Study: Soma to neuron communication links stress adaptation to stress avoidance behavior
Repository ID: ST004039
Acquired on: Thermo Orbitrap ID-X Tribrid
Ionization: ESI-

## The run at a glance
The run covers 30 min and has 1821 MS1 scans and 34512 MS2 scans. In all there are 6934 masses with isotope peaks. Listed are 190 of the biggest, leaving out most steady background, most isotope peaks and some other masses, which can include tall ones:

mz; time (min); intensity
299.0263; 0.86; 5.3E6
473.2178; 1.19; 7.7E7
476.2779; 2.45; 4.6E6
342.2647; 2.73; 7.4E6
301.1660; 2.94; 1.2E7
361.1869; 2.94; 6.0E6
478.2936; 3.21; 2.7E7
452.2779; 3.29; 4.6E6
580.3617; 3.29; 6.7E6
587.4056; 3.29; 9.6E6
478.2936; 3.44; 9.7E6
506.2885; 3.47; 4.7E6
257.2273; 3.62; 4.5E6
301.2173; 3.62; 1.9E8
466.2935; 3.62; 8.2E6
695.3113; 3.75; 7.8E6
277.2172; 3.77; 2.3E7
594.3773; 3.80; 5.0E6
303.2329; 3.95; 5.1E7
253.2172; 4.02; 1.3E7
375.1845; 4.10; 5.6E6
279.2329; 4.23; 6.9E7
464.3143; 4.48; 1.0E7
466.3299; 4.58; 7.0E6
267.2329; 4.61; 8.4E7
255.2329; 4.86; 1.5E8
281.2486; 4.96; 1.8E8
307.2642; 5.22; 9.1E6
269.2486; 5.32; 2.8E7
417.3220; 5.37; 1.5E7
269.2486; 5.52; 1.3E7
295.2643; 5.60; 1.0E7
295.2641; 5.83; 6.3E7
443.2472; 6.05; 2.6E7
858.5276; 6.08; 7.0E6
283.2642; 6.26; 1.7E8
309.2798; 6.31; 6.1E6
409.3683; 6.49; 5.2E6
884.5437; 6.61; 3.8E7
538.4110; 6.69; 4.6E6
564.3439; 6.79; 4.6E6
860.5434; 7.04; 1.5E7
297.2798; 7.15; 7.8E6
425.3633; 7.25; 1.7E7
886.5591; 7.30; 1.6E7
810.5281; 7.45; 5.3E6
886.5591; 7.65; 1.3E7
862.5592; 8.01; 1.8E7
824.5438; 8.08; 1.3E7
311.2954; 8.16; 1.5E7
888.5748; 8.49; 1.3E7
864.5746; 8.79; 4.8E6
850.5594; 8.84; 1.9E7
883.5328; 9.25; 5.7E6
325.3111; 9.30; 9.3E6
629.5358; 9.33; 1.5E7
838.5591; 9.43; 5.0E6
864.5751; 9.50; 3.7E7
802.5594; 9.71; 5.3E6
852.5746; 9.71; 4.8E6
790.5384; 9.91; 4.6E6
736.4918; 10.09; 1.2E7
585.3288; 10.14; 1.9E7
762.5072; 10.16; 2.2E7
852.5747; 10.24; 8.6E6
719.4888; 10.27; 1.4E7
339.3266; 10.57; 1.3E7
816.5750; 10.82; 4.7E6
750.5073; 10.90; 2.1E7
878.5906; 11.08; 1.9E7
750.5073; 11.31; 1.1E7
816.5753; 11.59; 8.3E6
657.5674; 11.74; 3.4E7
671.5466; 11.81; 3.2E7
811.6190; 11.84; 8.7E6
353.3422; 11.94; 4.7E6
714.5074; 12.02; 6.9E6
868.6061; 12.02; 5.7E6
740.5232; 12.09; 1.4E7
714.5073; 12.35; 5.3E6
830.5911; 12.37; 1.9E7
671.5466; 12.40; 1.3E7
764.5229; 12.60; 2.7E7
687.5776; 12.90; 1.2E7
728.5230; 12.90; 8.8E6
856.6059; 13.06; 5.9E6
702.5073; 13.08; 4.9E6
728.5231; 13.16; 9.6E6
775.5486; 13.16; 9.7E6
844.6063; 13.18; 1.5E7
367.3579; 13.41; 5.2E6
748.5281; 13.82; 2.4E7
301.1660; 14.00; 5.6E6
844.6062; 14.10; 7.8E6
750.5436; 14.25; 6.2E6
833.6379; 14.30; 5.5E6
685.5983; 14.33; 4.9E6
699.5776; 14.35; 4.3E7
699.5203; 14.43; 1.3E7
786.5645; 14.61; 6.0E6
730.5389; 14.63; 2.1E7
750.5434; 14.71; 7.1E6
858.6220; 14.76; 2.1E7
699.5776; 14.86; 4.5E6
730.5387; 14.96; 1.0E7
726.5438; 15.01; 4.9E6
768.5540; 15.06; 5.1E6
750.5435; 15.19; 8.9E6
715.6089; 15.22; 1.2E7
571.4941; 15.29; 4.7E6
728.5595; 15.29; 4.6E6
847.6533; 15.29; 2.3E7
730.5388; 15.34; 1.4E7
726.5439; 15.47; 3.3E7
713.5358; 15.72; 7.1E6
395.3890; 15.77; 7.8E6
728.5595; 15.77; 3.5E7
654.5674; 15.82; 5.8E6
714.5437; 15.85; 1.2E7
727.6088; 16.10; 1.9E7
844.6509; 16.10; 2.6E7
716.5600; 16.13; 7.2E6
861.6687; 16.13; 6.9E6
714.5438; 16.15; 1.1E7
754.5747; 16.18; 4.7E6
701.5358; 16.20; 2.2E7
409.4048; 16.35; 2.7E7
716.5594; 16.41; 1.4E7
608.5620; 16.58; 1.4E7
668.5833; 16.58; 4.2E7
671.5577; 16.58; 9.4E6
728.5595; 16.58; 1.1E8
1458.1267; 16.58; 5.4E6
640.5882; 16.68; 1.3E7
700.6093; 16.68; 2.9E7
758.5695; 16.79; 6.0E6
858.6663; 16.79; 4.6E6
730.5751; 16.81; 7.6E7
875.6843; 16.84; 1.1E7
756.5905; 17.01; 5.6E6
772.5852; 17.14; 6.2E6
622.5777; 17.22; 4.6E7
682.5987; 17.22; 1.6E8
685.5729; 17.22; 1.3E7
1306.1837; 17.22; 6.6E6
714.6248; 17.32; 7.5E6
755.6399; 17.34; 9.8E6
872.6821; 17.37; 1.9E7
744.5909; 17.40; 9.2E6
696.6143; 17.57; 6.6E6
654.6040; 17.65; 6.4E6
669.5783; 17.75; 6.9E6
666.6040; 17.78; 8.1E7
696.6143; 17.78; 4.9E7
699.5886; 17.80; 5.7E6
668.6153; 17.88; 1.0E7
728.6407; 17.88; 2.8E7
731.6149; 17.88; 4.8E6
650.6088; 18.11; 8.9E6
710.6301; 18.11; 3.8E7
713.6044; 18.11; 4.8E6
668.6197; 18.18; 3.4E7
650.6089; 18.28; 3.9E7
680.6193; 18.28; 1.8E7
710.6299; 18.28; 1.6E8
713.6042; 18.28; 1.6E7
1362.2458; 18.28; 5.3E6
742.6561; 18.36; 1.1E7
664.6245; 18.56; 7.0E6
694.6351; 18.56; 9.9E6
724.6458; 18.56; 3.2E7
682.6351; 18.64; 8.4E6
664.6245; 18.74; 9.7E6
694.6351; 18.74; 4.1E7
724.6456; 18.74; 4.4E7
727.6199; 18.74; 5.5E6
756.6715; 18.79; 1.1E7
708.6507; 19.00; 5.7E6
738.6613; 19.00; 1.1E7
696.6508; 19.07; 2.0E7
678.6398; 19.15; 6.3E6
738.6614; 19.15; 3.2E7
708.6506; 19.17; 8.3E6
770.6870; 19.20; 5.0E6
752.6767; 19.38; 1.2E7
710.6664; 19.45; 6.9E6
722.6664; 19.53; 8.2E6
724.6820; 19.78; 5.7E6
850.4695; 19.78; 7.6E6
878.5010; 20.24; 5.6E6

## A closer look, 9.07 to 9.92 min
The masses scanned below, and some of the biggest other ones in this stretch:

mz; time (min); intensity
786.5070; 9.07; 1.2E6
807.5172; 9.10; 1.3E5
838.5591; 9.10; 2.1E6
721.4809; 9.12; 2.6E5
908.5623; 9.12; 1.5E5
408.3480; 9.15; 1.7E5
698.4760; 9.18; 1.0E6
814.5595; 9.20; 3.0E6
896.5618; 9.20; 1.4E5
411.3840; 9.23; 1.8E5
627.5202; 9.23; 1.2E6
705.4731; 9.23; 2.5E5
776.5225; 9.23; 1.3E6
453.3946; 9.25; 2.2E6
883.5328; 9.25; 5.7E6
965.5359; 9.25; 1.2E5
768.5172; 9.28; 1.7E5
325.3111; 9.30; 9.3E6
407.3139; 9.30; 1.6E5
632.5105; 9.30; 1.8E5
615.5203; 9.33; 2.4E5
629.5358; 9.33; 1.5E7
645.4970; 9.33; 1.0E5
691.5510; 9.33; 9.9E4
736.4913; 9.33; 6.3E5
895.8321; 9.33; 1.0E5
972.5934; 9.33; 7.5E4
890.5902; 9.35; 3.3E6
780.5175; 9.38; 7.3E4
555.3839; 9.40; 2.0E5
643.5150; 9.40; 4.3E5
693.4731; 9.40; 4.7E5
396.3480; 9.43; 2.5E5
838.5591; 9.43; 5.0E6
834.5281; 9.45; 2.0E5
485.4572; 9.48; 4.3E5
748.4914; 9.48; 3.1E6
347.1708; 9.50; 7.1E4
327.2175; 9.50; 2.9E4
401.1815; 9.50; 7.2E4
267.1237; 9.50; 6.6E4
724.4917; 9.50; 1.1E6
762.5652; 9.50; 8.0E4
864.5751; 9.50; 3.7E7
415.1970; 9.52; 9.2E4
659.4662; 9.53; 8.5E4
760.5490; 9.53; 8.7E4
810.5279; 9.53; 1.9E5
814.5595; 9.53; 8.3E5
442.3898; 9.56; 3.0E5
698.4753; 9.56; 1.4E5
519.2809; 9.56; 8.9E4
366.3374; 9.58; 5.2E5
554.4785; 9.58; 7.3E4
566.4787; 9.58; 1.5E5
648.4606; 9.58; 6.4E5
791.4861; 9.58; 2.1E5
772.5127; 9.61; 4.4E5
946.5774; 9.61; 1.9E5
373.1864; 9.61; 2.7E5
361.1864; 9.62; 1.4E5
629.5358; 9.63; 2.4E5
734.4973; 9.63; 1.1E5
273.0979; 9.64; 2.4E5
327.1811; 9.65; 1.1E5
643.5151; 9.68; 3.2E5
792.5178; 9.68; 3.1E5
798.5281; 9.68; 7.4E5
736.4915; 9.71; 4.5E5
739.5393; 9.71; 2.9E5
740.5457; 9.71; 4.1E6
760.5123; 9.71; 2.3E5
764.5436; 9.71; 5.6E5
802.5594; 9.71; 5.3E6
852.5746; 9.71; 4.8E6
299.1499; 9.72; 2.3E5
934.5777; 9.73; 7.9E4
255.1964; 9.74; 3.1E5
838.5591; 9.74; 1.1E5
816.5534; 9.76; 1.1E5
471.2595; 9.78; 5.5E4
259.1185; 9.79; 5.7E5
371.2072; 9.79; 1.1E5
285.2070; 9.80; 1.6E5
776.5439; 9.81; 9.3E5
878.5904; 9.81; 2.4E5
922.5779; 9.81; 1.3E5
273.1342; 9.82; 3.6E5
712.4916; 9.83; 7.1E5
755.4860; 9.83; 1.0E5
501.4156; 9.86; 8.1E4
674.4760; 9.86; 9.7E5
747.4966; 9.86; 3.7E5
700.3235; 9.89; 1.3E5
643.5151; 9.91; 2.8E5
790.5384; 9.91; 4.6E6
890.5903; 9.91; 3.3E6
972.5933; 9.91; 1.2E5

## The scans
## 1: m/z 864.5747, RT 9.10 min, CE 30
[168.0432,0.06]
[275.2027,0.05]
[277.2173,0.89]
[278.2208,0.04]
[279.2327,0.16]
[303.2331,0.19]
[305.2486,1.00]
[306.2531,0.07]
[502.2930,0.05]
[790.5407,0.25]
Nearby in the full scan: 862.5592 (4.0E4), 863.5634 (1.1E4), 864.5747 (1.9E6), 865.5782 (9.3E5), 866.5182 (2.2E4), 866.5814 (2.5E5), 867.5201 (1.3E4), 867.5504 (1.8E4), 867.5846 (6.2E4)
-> Level 3: PC 18:3_20:3 | C46H80NO8P | [M+CH3COO]-. Double-bond positions are not determined.
Assigned peaks: 168.0432: C4H11NO4P-; 277.2173: C18H29O2-; 279.2327: C18H31O2-; 303.2331: C20H31O2-; 305.2486: C20H33O2-; 502.2930: C25H45NO7P-; 790.5407: C45H77NO8P-

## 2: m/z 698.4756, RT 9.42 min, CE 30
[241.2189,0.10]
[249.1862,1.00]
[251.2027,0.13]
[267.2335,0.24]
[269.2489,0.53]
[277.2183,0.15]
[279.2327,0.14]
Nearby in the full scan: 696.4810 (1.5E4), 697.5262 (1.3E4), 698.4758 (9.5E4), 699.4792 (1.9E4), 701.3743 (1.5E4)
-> Ion C38H69NO8P-, likely [M-H]- of C38H70NO8P; structure open.
Assigned peaks: 249.1862: C16H25O2-; 267.2335: C17H31O2-; 269.2489: C17H33O2-; 277.2183: C18H29O2-; 279.2327: C18H31O2-

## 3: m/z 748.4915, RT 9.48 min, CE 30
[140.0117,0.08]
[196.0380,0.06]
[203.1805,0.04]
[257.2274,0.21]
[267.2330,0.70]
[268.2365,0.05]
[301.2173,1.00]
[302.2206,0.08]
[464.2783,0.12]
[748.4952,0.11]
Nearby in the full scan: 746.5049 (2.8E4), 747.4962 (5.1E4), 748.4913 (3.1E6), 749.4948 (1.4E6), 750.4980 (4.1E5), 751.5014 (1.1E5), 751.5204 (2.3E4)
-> Lipid: PE 17:1_20:5 (C42H72NO8P, [M-H]-).
Assigned peaks: 140.0117: C2H7NO4P-; 196.0380: C5H11NO5P-; 203.1805: C15H23-; 257.2274: C19H29-; 267.2330: C17H31O2-; 301.2173: C20H29O2-; 464.2783: C22H43NO7P-; 748.4952: C42H71NO8P- precursor

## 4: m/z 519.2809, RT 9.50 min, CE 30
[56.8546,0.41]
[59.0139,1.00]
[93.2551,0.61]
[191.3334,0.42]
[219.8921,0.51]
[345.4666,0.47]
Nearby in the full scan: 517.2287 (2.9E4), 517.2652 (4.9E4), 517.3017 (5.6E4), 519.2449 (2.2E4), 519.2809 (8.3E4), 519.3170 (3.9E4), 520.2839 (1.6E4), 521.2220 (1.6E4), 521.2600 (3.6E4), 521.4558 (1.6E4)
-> Best ion formula, uncertain: C25H43O11-. A better scan would help confirm this. Much of the strong signal is not assigned to this ion.

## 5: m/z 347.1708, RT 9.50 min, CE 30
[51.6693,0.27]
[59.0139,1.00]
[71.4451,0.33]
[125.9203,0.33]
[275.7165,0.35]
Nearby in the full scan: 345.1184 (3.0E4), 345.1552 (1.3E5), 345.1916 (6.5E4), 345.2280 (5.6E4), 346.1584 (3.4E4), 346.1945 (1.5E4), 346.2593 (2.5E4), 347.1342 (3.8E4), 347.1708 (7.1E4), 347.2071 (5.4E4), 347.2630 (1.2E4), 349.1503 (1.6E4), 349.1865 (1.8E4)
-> The ion is C16H27O8-. Much of the strong signal is not assigned to this ion. The spectrum may be mixed.

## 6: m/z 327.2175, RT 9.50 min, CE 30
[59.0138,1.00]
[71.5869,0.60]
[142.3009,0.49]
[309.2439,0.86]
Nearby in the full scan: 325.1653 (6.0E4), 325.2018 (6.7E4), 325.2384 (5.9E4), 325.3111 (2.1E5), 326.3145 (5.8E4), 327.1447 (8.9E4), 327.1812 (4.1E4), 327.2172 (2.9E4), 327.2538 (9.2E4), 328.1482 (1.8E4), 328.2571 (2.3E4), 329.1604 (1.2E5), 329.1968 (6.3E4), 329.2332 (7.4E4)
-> The ion is C18H31O5-. A better scan would help confirm this. The spectrum may be mixed.

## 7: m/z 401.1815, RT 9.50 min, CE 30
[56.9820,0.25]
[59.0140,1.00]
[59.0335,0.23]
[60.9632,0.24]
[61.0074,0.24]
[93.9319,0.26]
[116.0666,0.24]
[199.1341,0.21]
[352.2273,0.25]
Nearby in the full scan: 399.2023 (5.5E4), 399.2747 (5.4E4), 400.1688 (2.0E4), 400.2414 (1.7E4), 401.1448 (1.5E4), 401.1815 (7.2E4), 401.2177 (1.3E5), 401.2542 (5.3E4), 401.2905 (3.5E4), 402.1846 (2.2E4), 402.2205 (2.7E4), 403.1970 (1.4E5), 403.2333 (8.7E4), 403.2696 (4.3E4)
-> The ion is C19H29O9-. A better scan would help confirm this. Much of the strong signal is not assigned to this ion. The spectrum may be mixed.

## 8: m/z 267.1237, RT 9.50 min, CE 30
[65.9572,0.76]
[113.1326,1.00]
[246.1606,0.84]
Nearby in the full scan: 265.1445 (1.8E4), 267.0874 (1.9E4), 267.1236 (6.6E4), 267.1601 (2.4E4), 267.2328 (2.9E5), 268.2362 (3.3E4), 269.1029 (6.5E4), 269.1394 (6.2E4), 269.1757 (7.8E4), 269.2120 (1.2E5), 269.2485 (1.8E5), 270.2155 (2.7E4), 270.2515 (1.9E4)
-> Best ion formula, uncertain: C14H19O5-. A better scan would help confirm this. The spectrum may be mixed.

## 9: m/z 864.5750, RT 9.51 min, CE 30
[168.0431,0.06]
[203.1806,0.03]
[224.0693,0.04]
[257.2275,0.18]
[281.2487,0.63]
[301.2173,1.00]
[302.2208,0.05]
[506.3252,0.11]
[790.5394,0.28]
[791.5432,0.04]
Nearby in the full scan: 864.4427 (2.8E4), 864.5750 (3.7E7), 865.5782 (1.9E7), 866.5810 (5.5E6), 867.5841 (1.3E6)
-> phosphatidylcholine; PC 18:1_20:5; C46H80NO8P; [M+CH3COO]-. Double-bond positions are not determined.
Assigned peaks: 168.0431: C4H11NO4P-; 257.2275: C19H29-; 281.2487: C18H33O2-; 301.2173: C20H29O2-; 506.3252: C25H49NO7P-; 790.5394: C45H77NO8P-

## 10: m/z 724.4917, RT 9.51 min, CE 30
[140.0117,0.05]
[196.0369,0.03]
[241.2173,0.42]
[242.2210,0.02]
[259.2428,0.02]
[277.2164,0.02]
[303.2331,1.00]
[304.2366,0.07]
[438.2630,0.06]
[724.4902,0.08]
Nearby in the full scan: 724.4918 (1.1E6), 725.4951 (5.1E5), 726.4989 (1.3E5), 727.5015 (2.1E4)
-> phosphatidylethanolamine; PE 15:0_20:4; C40H72NO8P; [M-H]-. Double-bond positions are not determined.
Assigned peaks: 140.0117: C2H7NO4P-; 241.2173: C15H29O2-; 303.2331: C20H31O2-; 438.2630: C20H41NO7P-; 724.4902: C40H71NO8P- precursor

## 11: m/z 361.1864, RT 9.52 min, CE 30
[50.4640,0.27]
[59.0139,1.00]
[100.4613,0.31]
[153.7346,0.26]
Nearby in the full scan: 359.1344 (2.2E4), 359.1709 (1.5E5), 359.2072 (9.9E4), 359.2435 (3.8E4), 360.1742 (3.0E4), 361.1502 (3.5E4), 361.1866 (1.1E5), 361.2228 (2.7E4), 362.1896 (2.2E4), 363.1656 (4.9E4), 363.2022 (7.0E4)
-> The ion is C17H29O8-. A better scan would help confirm this.
Assigned peaks: 59.0139: C2H3O2-

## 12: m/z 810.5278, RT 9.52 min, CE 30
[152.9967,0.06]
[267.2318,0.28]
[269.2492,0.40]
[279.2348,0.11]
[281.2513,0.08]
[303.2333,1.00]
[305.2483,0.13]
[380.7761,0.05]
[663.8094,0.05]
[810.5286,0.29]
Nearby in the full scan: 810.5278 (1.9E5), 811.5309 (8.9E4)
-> Best ion formula, uncertain: C42H78NNaO10P-. Another ion of the same compound would help confirm this.
Assigned peaks: 269.2492: C17H33O2-; 303.2333: C20H31O2-; 305.2483: C20H33O2-; 810.5286: C42H78NNaO10P- precursor

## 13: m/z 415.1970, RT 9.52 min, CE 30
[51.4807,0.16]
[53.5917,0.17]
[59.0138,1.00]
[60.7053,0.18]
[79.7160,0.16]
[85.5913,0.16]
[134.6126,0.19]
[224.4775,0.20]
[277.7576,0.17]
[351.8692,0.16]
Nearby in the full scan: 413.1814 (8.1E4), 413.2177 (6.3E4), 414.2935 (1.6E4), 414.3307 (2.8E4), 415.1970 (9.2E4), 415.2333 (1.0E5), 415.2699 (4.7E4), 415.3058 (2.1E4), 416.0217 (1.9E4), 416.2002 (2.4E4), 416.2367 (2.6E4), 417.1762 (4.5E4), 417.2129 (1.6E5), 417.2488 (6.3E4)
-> Best ion formula, uncertain: C20H31O9-. Much of the strong signal is not assigned to this ion. The spectrum may be mixed.

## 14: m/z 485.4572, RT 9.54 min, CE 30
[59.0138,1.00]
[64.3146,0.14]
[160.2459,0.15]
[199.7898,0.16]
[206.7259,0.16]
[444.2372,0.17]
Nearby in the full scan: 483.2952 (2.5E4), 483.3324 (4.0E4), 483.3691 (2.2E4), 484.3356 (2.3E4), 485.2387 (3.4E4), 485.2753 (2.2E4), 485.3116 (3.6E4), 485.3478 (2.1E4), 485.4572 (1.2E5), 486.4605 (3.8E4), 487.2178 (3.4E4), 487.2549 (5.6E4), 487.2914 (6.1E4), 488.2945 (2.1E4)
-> Best ion formula, uncertain: C30H61O4-.
Assigned peaks: 59.0138: C2H3O2-

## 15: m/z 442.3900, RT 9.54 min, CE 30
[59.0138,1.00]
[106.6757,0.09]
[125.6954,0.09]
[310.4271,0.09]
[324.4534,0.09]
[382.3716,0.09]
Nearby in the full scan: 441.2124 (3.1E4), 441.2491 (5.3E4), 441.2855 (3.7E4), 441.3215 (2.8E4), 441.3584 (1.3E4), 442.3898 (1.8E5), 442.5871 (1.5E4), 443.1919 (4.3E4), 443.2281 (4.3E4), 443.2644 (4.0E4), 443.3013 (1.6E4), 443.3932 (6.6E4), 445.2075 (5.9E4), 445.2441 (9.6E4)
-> Best ion formula, uncertain: C26H52NO4-. A better scan would help confirm this.
Assigned peaks: 59.0138: C2H3O2-

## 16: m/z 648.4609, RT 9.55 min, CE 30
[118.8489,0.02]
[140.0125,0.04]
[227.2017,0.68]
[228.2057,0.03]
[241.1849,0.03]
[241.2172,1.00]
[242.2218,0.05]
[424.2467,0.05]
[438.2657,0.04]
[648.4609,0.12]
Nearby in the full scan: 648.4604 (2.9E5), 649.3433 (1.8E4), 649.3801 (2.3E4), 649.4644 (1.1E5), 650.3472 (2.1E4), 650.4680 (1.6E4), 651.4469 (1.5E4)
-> Level 3: PE 14:0_15:0 | C34H68NO8P | [M-H]-. Branching and the place of the chain on the backbone are not determined.
Assigned peaks: 140.0125: C2H7NO4P-; 227.2017: C14H27O2-; 241.2172: C15H29O2-; 424.2467: C19H39NO7P-; 648.4609: C34H67NO8P- precursor

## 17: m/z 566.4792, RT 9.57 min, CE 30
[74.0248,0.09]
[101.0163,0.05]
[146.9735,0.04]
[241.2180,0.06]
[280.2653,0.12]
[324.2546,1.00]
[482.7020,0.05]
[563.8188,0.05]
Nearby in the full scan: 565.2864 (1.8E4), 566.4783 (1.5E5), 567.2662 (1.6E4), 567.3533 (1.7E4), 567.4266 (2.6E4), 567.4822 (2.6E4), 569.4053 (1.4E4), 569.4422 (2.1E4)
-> Ion C34H64NO5-, likely [M-H]- of C34H65NO5; structure open. Likely class: Carboxylic acids and derivatives.
Ranked candidates for C34H65NO5 [M-H]-: 0.46 CC(C)CCCCCCCCCCCC(=O)OC(CCCCCCCCCCCC(C)C)CC(=O)NCC(=O)O; 0.08 NAGly 15:0/17:0, CCCCCCCCCCCCCCC(=O)OC(CCCCCCCC)CCCCCCCC(=O)NCC(=O)O; 0.46 other
Assigned peaks: 74.0248: C2H4NO2-; 241.2180: C15H29O2-; 280.2653: C18H34NO-; 324.2546: C19H34NO3-

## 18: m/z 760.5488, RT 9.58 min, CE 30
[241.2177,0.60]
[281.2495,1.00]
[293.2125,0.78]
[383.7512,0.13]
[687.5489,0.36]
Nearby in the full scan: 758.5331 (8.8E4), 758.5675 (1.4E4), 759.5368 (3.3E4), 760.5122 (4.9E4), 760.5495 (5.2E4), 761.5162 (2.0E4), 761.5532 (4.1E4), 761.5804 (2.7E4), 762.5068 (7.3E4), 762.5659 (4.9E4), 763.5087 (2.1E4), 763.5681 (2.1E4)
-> Best ion formula, uncertain: C41H79NO9P-.
Assigned peaks: 241.2177: C15H29O2-; 281.2495: C18H33O2-; 293.2125: C18H29O3-

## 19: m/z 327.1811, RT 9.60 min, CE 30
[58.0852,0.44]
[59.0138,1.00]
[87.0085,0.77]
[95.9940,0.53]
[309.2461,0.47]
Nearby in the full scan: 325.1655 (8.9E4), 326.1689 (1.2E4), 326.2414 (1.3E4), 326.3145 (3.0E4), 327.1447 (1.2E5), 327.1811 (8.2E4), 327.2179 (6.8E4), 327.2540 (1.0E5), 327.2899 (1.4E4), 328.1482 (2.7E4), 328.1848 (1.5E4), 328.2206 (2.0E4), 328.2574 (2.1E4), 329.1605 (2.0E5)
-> The ion is C17H27O6-.
Assigned peaks: 59.0138: C2H3O2-; 87.0085: C3H3O3-

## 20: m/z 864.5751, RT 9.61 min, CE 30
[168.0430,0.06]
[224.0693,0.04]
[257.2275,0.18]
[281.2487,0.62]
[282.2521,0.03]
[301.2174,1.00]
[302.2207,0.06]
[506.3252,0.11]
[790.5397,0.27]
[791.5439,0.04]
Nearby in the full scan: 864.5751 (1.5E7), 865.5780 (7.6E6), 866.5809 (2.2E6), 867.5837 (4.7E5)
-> PC 18:1_20:5, C46H80NO8P, [M+CH3COO]-; phosphatidylcholine by its class-specific fragments.
Assigned peaks: 168.0430: C4H11NO4P-; 224.0693: C7H15NO5P-; 257.2275: C19H29-; 281.2487: C18H33O2-; 301.2174: C20H29O2-; 506.3252: C25H49NO7P-; 790.5397: C45H77NO8P-

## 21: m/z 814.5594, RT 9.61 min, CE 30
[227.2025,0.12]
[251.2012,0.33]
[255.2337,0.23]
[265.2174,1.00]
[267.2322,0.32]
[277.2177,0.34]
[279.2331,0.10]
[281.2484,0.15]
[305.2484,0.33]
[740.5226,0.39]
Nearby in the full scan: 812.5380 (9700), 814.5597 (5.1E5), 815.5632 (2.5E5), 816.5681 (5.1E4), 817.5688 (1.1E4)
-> phosphatidylcholine; PC 34:3; C42H78NO8P; [M+CH3COO]-. Sum composition; the individual chains are not resolved.
Assigned peaks: 227.2025: C14H27O2-; 251.2012: C16H27O2-; 255.2337: C16H31O2-; 265.2174: C17H29O2-; 267.2322: C17H31O2-; 277.2177: C18H29O2-; 279.2331: C18H31O2-; 281.2484: C18H33O2-; 305.2484: C20H33O2-; 740.5226: C41H75NO8P-

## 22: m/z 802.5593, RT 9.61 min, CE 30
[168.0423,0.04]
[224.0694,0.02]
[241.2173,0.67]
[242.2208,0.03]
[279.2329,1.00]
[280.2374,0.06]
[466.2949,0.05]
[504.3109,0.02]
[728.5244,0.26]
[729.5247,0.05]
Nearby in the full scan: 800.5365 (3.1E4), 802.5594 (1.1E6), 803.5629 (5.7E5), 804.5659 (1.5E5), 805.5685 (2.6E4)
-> phosphatidylcholine; PC 15:0_18:2; C41H78NO8P; [M+CH3COO]-.
Assigned peaks: 241.2173: C15H29O2-; 279.2329: C18H31O2-; 466.2949: C22H45NO7P-; 728.5244: C40H75NO8P-

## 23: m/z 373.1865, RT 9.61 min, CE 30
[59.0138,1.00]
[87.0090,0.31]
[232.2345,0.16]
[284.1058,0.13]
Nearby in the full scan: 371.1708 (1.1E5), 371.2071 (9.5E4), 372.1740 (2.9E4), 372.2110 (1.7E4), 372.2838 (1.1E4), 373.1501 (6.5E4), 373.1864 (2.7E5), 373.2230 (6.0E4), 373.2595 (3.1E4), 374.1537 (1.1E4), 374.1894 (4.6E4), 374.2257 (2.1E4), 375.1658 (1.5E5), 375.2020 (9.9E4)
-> The ion is C18H29O8-.
Assigned peaks: 59.0138: C2H3O2-; 87.0090: C3H3O3-

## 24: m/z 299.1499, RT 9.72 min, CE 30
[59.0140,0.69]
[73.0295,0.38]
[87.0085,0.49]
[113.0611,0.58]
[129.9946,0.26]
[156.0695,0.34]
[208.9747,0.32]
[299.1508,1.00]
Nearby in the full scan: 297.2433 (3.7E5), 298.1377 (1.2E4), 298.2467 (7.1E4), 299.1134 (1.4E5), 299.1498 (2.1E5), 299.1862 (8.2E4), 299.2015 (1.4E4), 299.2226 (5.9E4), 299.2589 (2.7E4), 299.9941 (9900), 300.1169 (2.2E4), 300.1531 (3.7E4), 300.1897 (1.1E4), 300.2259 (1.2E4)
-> The ion is C15H23O6-.
Assigned peaks: 59.0140: C2H3O2-; 73.0295: C3H5O2-; 87.0085: C3H3O3-; 113.0611: C6H9O2-; 299.1508: C15H23O6- precursor

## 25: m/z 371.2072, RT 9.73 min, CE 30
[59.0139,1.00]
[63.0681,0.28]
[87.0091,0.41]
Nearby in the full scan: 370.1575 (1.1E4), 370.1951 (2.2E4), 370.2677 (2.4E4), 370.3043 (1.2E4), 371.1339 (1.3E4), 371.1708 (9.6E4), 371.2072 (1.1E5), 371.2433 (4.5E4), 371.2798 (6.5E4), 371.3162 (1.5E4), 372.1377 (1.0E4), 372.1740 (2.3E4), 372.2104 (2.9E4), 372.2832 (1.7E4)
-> The ion is C19H31O7-.
Assigned peaks: 59.0139: C2H3O2-; 87.0091: C3H3O3-

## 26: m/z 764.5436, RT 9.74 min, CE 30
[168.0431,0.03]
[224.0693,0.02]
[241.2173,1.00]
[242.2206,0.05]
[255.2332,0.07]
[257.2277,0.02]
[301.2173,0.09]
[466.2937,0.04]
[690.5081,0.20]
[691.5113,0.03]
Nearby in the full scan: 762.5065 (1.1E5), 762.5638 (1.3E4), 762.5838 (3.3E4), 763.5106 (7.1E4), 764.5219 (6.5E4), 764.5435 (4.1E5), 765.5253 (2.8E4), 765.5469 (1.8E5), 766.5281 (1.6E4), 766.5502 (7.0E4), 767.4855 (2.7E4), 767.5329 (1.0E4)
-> [M+CH3COO]- of PC 15:0_15:0, C38H76NO8P (rule-based lipid annotation). Branching and the place of the chain on the backbone are not determined.
Assigned peaks: 241.2173: C15H29O2-; 255.2332: C16H31O2-; 301.2173: C20H29O2-; 466.2937: C22H45NO7P-; 690.5081: C37H73NO8P-

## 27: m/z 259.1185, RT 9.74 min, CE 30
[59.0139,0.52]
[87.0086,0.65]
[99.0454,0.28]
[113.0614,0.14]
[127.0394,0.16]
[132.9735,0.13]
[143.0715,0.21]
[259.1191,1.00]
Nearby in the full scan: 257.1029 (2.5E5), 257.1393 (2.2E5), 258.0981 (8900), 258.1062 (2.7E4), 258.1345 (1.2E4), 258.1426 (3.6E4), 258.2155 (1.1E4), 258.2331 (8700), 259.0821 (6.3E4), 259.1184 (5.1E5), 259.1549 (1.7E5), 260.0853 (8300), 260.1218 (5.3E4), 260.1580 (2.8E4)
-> The ion is C12H19O6-.
Assigned peaks: 59.0139: C2H3O2-; 87.0086: C3H3O3-; 99.0454: C5H7O2-; 113.0614: C6H9O2-; 127.0394: C6H7O3-; 143.0715: C7H11O3-; 259.1191: C12H19O6- precursor

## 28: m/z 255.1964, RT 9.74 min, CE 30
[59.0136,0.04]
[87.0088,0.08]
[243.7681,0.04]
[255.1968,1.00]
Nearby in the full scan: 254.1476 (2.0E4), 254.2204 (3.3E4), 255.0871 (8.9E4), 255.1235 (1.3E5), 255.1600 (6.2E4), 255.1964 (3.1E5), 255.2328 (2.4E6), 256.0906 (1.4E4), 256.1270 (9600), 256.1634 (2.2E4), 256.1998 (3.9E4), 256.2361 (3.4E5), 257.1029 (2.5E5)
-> The ion is C15H27O3-.
Assigned peaks: 59.0136: C2H3O2-; 87.0088: C3H3O3-; 255.1968: C15H27O3- precursor

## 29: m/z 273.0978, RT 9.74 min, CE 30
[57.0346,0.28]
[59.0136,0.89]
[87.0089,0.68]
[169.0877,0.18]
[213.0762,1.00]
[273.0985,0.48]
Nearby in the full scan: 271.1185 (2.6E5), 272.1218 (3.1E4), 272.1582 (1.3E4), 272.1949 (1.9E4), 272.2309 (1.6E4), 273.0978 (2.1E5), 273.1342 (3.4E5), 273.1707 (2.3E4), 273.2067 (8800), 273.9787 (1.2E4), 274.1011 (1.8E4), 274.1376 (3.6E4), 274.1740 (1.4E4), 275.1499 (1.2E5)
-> The ion is C12H17O7-.
Assigned peaks: 57.0346: C3H5O-; 59.0136: C2H3O2-; 87.0089: C3H3O3-; 169.0877: C9H13O3-; 213.0762: C10H13O5-; 273.0985: C12H17O7- precursor

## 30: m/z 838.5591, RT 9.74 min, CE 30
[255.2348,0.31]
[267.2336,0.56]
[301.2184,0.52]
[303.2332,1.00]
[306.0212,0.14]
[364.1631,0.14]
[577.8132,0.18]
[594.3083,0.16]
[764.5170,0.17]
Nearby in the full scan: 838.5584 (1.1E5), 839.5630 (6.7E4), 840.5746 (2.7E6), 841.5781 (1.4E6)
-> Ion C46H81NO10P-, likely [M+HCOO]- of C45H80NO8P; structure open.
Assigned peaks: 267.2336: C17H31O2-; 303.2332: C20H31O2-

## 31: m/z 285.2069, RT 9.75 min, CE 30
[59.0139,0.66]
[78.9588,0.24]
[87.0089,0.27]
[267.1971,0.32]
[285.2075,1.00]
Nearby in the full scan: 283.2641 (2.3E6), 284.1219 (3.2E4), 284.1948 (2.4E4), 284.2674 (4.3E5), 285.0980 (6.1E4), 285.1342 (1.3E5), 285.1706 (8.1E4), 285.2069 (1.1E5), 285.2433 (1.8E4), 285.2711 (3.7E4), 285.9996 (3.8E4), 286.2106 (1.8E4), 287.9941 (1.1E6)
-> The ion is C16H29O4-.
Assigned peaks: 59.0139: C2H3O2-; 87.0089: C3H3O3-; 267.1971: C16H27O3-; 285.2075: C16H29O4- precursor

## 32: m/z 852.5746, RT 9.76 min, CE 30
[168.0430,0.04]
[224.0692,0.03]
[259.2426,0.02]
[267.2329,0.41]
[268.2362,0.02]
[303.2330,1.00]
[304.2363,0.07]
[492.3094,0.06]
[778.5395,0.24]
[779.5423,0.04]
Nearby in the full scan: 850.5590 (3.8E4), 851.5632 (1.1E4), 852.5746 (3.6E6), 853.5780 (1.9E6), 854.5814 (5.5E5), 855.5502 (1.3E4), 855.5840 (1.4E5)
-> The fragments point to phosphatidylcholine: PC 17:1_20:4, C45H80NO8P, [M+CH3COO]-.
Assigned peaks: 267.2329: C17H31O2-; 303.2330: C20H31O2-; 492.3094: C24H47NO7P-; 778.5395: C44H77NO8P-

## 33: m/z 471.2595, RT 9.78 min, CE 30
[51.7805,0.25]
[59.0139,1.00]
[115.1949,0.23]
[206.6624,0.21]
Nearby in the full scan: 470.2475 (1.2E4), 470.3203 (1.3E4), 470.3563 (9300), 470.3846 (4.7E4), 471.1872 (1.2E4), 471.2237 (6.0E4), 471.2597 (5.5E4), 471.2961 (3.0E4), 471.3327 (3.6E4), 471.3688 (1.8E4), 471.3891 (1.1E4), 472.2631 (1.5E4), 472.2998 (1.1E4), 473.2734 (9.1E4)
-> Best ion formula, uncertain: C24H39O9-. Another ion of the same compound would help confirm this. The spectrum may be mixed.
Assigned peaks: 59.0139: C2H3O2-

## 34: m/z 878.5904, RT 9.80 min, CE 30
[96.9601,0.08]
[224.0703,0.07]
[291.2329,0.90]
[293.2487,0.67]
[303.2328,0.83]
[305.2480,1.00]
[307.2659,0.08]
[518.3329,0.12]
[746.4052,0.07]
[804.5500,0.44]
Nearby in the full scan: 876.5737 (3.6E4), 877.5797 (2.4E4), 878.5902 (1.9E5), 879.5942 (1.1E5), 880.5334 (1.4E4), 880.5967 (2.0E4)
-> The ion is C49H85NO10P-.
Assigned peaks: 224.0703: C7H15NO5P-; 291.2329: C19H31O2-; 293.2487: C19H33O2-; 303.2328: C20H31O2-; 305.2480: C20H33O2-

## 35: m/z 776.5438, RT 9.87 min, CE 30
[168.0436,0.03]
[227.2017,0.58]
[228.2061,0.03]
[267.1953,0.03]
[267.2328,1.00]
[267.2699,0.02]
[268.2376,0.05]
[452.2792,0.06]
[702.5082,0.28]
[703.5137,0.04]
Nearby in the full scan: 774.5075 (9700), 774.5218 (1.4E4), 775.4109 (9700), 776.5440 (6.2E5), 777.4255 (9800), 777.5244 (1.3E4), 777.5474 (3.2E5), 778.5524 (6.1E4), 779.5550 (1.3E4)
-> Level 3: PC 14:0_17:1 | C39H76NO8P | [M+CH3COO]-. Chain lengths come from the fragments; sn-positions and double-bond positions are open.
Assigned peaks: 227.2017: C14H27O2-; 267.2328: C17H31O2-; 452.2792: C21H43NO7P-; 702.5082: C38H73NO8P-

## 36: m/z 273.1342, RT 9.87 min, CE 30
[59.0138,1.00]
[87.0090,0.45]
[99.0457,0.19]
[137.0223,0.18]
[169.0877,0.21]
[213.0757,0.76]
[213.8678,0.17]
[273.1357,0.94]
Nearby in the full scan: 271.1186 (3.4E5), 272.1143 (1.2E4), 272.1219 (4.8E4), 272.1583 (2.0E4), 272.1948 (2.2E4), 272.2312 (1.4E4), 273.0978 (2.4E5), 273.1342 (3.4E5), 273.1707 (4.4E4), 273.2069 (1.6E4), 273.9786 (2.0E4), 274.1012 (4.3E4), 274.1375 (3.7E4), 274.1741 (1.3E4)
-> The ion is C13H21O6-.
Assigned peaks: 59.0138: C2H3O2-; 87.0090: C3H3O3-; 99.0457: C5H7O2-; 169.0877: C9H13O3-; 273.1357: C13H21O6- precursor

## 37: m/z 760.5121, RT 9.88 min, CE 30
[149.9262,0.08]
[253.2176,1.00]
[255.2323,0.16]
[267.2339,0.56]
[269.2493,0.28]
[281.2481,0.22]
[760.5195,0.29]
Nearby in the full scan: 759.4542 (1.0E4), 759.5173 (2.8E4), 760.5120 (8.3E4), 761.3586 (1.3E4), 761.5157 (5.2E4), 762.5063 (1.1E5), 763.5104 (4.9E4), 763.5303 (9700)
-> Ion C40H75NO10P-, likely [M-H]- of C40H76NO10P; structure open. Likely class: Glycerophospholipids.
Assigned peaks: 253.2176: C16H29O2-; 255.2323: C16H31O2-; 267.2339: C17H31O2-; 269.2493: C17H33O2-; 281.2481: C18H33O2-; 760.5195: C40H75NO10P- precursor

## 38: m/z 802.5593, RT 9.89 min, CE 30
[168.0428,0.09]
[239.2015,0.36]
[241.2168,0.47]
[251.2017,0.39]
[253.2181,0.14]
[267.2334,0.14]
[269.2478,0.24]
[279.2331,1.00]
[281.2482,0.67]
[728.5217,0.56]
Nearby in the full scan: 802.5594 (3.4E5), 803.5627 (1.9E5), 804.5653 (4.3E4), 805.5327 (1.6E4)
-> Fragments are those of a phosphatidylcholine. Mass fits PC 33:2, C41H78NO8P, as [M+CH3COO]-. Only the total of carbons and double bonds is known.
Assigned peaks: 168.0428: C4H11NO4P-; 239.2015: C15H27O2-; 241.2168: C15H29O2-; 251.2017: C16H27O2-; 253.2181: C16H29O2-; 267.2334: C17H31O2-; 269.2478: C17H33O2-; 279.2331: C18H31O2-; 281.2482: C18H33O2-; 728.5217: C40H75NO8P-

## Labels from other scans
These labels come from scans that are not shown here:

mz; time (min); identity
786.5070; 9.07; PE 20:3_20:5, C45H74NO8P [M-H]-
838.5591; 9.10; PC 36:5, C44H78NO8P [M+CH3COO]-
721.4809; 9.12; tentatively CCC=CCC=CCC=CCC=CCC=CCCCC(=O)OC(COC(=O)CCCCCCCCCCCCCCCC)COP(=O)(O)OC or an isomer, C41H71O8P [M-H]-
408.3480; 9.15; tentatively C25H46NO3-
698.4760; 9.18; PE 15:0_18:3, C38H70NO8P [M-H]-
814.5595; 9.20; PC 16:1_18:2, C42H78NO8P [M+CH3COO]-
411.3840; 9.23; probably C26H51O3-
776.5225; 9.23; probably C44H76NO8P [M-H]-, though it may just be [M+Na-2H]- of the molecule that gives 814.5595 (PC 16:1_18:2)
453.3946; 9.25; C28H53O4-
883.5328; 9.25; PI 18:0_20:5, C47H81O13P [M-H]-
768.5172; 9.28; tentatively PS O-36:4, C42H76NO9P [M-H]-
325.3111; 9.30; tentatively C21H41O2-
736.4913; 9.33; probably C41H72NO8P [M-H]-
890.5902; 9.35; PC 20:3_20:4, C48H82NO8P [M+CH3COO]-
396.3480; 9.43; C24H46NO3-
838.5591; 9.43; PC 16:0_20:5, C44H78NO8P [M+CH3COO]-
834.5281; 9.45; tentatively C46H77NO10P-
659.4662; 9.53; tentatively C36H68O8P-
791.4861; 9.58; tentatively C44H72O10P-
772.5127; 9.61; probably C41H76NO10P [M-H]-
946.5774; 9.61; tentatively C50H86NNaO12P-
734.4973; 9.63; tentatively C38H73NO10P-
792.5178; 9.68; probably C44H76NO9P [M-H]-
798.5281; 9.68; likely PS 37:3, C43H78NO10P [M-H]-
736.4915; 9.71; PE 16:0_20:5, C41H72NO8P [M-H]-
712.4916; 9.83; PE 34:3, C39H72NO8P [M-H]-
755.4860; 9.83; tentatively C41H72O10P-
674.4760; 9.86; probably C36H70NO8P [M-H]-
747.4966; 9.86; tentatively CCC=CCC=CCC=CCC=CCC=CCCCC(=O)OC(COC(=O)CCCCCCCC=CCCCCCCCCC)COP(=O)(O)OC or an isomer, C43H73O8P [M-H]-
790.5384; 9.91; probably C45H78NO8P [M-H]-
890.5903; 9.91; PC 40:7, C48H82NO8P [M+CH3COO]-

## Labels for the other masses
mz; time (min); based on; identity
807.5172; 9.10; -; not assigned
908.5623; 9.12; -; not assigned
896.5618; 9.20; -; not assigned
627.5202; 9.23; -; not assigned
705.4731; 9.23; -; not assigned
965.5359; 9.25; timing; probably [M-H+CH3COONa]- of the molecule that gives 883.5328 (PI 18:0_20:5)
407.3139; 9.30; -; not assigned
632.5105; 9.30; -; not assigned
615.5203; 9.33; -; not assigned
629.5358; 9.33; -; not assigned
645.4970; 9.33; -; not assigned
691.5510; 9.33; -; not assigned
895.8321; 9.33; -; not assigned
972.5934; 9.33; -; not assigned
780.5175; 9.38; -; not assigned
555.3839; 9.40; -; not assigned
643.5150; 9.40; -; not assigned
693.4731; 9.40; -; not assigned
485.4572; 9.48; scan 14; tentatively C30H61O4-
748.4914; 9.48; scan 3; PE 17:1_20:5, C42H72NO8P [M-H]-
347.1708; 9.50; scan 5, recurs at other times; probably C16H27O8- (the spectrum may be mixed) (perhaps background, or a peak's tail)
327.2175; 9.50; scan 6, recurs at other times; probably C18H31O5- (the spectrum may be mixed) (perhaps background, or a peak's tail)
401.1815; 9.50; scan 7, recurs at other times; probably C19H29O9- (the spectrum may be mixed) (perhaps background, or a peak's tail)
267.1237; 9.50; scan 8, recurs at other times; tentatively C14H19O5- (the spectrum may be mixed) (perhaps background, or a peak's tail)
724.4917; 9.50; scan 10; PE 15:0_20:4, C40H72NO8P [M-H]-
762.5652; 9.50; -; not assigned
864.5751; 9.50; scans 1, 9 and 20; PC 18:3_20:3, C46H80NO8P [M+CH3COO]-
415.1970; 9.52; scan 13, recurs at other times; tentatively C20H31O9- (the spectrum may be mixed) (perhaps background, or a peak's tail)
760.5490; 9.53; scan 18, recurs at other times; tentatively C41H79NO9P- (perhaps background, or a peak's tail)
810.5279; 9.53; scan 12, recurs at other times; tentatively C42H78NNaO10P- (perhaps background, or a peak's tail)
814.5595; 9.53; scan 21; PC 34:3, C42H78NO8P [M+CH3COO]-
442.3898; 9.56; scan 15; tentatively C26H52NO4-
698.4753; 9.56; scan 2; probably C38H70NO8P [M-H]-
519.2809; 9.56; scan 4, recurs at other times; tentatively C25H43O11- (the spectrum may be mixed) (perhaps background, or a peak's tail)
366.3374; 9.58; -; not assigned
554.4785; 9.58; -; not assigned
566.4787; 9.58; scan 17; probably C34H65NO5 [M-H]-
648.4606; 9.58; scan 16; PE 14:0_15:0, C34H68NO8P [M-H]-
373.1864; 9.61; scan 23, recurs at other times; C18H29O8- (perhaps background, or a peak's tail)
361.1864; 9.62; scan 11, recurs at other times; probably C17H29O8- (perhaps background, or a peak's tail)
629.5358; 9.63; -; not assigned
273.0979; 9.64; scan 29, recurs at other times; C12H17O7- (perhaps background, or a peak's tail)
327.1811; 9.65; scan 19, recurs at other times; C17H27O6- (perhaps background, or a peak's tail)
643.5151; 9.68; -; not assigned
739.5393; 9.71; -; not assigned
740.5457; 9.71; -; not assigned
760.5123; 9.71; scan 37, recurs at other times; probably C40H76NO10P [M-H]- (perhaps background, or a peak's tail)
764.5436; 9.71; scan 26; PC 15:0_15:0, C38H76NO8P [M+CH3COO]-
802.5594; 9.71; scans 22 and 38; PC 15:0_18:2, C41H78NO8P [M+CH3COO]-
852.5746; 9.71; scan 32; PC 17:1_20:4, C45H80NO8P [M+CH3COO]-
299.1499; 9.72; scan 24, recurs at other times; C15H23O6- (perhaps background, or a peak's tail)
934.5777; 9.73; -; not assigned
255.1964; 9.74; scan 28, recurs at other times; C15H27O3- (perhaps background, or a peak's tail)
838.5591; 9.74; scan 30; probably C45H80NO8P [M+HCOO]-
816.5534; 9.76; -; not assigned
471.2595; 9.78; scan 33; tentatively C24H39O9- (the spectrum may be mixed)
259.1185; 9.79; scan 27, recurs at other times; C12H19O6- (perhaps background, or a peak's tail)
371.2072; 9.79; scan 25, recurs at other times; C19H31O7- (perhaps background, or a peak's tail)
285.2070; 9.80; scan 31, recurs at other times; C16H29O4- (perhaps background, or a peak's tail)
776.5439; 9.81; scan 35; PC 14:0_17:1, C39H76NO8P [M+CH3COO]-
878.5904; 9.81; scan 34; C49H85NO10P-
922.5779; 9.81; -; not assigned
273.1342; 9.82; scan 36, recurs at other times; C13H21O6- (perhaps background, or a peak's tail)
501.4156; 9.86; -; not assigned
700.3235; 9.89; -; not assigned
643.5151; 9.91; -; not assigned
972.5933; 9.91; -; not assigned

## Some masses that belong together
- At 9.25 min, 2 masses probably come from one molecule, PI 18:0_20:5 (C47H81O13P): 883.5328 [M-H]- and 965.5359 [M-H+CH3COONa]-.